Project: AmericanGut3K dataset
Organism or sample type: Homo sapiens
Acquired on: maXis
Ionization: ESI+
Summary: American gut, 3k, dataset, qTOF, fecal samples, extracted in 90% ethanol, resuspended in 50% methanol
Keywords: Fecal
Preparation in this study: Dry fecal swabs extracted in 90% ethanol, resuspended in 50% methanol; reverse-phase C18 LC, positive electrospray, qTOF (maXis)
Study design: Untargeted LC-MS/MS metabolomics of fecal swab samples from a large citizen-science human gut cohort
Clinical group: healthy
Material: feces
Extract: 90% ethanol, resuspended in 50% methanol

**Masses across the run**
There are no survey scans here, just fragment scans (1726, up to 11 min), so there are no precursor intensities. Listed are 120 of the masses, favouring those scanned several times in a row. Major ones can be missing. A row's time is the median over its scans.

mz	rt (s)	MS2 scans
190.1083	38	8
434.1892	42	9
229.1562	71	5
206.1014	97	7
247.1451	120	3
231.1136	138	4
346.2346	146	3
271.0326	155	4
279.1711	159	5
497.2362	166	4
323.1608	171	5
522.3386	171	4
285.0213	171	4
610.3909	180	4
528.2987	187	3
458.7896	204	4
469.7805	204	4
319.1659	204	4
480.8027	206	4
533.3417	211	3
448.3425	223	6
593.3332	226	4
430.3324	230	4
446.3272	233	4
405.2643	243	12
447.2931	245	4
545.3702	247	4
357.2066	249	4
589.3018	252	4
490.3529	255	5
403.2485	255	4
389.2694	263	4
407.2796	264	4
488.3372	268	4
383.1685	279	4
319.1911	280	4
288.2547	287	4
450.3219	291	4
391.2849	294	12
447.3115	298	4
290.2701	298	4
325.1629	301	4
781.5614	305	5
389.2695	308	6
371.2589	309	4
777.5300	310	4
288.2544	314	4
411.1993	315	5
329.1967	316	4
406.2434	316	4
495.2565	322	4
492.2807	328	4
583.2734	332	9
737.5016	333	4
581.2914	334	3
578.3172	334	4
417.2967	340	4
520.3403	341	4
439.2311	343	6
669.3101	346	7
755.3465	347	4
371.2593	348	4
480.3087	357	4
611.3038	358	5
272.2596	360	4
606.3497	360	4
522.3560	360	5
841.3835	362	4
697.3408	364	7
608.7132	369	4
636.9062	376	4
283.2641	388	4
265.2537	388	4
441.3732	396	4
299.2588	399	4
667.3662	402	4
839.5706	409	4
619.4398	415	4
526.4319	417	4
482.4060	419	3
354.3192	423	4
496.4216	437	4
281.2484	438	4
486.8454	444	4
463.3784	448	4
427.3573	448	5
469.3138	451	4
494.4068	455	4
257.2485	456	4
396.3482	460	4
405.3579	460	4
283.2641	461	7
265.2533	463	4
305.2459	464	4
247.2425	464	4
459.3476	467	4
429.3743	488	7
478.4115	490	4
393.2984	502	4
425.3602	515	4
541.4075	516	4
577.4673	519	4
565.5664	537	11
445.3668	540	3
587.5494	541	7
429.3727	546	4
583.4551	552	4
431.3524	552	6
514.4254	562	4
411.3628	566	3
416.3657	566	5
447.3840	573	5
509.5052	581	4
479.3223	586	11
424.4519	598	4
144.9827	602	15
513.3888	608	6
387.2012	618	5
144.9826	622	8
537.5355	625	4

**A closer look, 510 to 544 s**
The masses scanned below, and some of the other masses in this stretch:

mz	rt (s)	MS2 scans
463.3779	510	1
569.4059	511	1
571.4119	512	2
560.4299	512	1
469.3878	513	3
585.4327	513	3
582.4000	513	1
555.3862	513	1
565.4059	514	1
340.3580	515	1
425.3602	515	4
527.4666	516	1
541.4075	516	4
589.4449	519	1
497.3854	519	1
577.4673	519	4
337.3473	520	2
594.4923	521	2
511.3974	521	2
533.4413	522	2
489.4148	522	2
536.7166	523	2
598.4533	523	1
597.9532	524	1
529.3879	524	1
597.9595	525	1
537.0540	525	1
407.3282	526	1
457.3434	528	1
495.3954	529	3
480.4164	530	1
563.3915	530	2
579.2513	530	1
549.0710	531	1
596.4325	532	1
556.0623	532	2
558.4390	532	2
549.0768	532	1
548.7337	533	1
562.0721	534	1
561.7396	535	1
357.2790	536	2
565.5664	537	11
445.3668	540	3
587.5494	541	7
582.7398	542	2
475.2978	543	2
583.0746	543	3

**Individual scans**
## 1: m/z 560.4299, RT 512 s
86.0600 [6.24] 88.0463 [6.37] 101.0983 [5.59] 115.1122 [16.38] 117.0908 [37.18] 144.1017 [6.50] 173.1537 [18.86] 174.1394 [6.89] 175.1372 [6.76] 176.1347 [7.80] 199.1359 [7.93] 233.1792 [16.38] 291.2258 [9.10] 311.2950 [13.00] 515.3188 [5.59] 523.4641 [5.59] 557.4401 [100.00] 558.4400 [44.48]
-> By mass alone: 115.1122 C7H15O+, 86.0600 C4H8NO+.

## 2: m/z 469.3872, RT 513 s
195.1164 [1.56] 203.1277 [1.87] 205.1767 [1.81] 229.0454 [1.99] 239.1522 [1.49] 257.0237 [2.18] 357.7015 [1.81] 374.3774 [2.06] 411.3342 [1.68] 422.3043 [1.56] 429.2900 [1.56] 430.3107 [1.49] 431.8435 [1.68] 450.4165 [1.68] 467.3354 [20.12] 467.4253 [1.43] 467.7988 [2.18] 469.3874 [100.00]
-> Ion formula probably C26H54NaO5+. This ion alone may not settle the call.

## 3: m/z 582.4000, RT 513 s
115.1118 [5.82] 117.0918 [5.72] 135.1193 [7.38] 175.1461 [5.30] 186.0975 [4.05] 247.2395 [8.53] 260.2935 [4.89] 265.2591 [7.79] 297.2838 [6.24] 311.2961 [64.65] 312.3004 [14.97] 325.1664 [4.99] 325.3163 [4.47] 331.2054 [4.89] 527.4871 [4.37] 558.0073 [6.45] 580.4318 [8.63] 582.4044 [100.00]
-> Ion formula probably C32H56NO8+.
Annotated peaks:
  582.4044: C32H56NO8+ (precursor)
  325.1664: C17H25O6+
  311.2961: C20H39O2+
  117.0918: C6H13O2+
  115.1118: C7H15O+

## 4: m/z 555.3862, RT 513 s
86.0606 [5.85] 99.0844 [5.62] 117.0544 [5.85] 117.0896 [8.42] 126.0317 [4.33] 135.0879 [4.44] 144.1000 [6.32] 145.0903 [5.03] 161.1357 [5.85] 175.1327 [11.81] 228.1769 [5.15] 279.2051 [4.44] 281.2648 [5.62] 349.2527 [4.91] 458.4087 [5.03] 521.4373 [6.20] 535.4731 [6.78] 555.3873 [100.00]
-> Ion formula probably C29H56NaO8+. This ion alone may not settle the call.

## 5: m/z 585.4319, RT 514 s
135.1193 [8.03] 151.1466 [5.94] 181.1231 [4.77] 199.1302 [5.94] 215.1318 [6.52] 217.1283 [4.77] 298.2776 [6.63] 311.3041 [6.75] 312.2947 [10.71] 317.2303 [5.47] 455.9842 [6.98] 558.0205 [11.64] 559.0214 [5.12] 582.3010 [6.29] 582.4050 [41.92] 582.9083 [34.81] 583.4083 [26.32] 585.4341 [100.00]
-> Ion formula probably C40H57O3+. A better scan would help confirm this.

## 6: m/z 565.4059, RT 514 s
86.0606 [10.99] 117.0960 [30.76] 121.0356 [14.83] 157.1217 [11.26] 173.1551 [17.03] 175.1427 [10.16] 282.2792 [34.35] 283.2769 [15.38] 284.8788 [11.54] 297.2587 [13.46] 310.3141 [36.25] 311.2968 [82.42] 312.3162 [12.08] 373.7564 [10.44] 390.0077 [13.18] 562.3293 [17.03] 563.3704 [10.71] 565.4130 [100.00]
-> By mass alone: 173.1551 C10H21O2+, 86.0606 C4H8NO+.

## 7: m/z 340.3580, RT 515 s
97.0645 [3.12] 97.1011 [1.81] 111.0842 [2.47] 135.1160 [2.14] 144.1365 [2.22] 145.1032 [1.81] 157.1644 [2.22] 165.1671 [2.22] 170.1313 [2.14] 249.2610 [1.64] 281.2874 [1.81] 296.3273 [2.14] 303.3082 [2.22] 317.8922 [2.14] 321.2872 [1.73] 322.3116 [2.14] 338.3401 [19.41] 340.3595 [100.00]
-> The ion is C22H46NO+. A better scan would help confirm this.

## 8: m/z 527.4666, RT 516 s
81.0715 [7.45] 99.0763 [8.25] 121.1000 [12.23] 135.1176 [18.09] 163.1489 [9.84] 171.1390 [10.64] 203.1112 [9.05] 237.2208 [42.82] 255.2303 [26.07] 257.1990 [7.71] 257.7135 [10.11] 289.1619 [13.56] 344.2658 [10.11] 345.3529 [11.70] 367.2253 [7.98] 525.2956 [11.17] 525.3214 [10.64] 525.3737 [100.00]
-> Ion formula probably C32H63O5+. A better scan would help confirm this. Much of the strong signal is not assigned to this ion.

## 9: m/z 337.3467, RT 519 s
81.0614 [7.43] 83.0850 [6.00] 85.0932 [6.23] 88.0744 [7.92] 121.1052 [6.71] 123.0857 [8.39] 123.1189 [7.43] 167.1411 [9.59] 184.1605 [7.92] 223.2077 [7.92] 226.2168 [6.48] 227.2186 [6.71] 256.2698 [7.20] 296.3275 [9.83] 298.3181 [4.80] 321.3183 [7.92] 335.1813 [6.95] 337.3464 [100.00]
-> Ion formula probably C23H45O+. A better scan would help confirm this.

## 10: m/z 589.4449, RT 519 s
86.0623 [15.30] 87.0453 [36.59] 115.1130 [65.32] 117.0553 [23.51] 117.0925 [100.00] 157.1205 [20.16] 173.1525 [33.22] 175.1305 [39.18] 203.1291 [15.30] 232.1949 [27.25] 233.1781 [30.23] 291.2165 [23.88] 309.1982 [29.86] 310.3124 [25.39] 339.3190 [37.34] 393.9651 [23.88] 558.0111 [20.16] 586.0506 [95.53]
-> Ion formula probably C36H61O6+. A better scan would help confirm this. Much of the strong signal is not assigned to this ion.

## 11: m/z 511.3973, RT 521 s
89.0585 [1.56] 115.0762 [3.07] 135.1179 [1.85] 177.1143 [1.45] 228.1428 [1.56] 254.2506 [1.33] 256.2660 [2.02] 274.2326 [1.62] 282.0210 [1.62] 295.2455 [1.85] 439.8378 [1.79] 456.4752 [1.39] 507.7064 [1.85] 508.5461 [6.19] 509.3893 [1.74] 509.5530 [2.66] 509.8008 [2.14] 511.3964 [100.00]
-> Ion formula probably C28H56NaO6+. A better scan would help confirm this.

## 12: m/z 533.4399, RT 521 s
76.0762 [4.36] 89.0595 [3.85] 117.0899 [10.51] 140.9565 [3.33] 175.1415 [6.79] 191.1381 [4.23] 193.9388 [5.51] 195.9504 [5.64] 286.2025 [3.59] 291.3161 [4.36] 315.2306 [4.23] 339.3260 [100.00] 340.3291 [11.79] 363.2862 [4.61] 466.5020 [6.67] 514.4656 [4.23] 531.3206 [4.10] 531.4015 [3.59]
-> Ion formula probably C30H61O7+. A better scan would help confirm this.
Annotated peaks:
  339.3260: C22H43O2+ (C8H18O5 lost)

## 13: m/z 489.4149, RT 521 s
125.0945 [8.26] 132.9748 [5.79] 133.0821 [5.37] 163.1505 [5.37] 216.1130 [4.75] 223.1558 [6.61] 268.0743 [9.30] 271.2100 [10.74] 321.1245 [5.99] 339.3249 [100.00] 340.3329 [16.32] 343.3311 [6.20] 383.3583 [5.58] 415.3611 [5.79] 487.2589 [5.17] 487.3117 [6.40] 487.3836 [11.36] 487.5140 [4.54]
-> The ion is C28H57O6+. A better scan would help confirm this.

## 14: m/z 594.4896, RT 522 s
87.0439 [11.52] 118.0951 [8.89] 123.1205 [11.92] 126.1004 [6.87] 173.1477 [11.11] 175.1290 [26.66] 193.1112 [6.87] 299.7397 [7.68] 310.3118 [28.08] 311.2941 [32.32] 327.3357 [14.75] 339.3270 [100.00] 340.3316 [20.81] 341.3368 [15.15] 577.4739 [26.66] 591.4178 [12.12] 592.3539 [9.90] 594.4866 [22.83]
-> By mass alone: 87.0439 C4H7O2+.

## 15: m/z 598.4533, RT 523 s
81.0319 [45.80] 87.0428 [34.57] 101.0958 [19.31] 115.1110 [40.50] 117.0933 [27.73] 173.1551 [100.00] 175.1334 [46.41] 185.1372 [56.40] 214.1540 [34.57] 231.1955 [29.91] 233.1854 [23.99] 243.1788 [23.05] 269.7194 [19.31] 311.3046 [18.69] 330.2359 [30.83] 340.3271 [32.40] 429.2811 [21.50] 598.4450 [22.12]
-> Ion formula probably C30H64NO10+. A better scan would help confirm this.

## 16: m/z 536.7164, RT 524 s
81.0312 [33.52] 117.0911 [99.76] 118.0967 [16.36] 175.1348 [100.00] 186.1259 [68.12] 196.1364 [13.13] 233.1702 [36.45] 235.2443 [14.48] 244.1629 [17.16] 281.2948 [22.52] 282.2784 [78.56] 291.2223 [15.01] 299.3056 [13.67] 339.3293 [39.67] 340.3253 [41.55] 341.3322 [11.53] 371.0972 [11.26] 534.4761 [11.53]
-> Unknown.

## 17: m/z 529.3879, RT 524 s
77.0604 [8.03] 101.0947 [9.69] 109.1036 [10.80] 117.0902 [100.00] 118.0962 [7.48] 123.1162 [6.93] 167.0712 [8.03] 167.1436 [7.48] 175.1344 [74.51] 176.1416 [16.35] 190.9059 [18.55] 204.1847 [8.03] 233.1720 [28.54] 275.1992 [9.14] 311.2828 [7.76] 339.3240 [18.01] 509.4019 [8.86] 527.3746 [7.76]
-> Ion formula probably C33H53O5+. A better scan would help confirm this.

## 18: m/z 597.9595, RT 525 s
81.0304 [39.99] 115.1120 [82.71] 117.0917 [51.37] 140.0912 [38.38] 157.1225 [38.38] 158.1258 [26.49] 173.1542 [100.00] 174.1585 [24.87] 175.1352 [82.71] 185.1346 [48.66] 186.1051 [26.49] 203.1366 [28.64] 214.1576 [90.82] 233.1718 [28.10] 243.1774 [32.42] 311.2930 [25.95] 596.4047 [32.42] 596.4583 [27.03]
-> By mass alone: 117.0917 C6H13O2+.

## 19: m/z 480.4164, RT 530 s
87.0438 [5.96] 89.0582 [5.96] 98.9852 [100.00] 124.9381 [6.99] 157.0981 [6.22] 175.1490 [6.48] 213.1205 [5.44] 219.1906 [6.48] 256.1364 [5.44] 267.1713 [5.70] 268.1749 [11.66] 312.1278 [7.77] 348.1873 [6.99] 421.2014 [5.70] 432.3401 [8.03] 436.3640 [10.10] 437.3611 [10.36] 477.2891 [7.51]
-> Ion formula probably C26H59NO4P+. A better scan would help confirm this.
Annotated peaks:
  175.1490: C13H19+
  98.9852: H4O4P+
Structure candidates for C26H55O4P [M+NH4]+, most likely first:
  didodecyl ethyl phosphate, CCCCCCCCCCCCOP(=O)(OCC)OCCCCCCCCCCCC (0.23)
  not listed (0.77)

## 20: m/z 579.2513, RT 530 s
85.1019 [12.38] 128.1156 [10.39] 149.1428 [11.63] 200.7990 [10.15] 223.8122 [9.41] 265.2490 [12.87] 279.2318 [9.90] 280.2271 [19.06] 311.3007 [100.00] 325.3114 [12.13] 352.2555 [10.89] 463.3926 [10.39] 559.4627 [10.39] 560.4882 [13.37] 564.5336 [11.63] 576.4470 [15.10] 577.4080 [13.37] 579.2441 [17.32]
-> By mass alone: 85.1019 C6H13+.

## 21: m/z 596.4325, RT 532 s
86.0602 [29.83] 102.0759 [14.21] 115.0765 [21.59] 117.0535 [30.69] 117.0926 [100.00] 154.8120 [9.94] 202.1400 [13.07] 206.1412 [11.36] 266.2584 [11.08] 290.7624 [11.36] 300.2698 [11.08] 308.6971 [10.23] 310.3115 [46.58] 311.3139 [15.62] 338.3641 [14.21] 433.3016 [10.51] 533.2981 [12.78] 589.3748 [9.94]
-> By mass alone: 115.0765 C6H11O2+, 86.0602 C4H8NO+.

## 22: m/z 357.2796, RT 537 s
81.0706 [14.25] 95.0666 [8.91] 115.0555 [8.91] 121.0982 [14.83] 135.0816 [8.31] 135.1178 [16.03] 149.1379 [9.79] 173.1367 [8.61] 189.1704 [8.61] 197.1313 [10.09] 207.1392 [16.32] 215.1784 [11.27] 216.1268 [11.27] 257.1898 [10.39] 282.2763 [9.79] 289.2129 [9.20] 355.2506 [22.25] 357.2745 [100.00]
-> By mass alone: 135.1178 C10H15+, 135.0816 C9H11O+, 115.0555 C9H7+, 81.0706 C6H9+.

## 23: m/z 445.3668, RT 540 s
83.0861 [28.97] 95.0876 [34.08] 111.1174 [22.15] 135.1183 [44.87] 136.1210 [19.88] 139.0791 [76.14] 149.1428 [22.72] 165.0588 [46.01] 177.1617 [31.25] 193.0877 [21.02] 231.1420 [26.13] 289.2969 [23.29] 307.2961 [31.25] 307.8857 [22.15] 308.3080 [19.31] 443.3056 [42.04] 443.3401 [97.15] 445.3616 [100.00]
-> The ion is C29H49O3+. A better scan would help confirm this. Much of the strong signal is not assigned to this ion.

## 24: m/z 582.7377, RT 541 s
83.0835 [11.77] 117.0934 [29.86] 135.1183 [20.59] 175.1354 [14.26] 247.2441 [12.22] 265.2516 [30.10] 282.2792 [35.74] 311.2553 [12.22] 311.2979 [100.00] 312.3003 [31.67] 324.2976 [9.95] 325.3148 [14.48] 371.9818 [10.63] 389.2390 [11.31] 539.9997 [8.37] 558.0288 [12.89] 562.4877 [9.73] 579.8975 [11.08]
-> No confident match or formula.

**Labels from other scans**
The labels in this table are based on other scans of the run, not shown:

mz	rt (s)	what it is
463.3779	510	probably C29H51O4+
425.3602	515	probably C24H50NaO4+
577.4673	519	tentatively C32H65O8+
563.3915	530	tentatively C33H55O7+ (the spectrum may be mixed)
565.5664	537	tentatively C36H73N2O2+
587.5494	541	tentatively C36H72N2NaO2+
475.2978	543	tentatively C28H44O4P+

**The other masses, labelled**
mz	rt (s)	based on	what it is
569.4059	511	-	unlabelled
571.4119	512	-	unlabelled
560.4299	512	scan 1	unlabelled
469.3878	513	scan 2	tentatively C26H54NaO5+
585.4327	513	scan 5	tentatively C40H57O3+
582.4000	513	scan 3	tentatively C32H56NO8+
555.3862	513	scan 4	tentatively C29H56NaO8+
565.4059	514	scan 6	unlabelled
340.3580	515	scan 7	probably C22H46NO+
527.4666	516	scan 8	tentatively C32H63O5+ (the spectrum may be mixed)
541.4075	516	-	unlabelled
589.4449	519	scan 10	tentatively C36H61O6+ (the spectrum may be mixed)
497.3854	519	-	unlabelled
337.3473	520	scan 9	tentatively C23H45O+
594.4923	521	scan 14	unlabelled
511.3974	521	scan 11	tentatively C28H56NaO6+
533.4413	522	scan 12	tentatively C30H61O7+
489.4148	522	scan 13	probably C28H57O6+
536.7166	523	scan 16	unlabelled
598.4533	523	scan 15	tentatively C30H64NO10+
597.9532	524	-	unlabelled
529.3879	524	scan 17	tentatively C33H53O5+
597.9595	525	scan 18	unlabelled
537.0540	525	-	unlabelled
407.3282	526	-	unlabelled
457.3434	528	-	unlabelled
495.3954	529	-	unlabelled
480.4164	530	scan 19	tentatively C26H59NO4P+
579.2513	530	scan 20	unlabelled
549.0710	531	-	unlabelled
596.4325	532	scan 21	unlabelled
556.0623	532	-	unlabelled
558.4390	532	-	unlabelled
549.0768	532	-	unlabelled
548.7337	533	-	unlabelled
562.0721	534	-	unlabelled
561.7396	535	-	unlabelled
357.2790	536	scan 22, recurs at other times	unlabelled (perhaps background, or a peak's tail)
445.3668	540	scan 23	probably C29H49O3+ (the spectrum may be mixed)
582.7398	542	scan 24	unlabelled
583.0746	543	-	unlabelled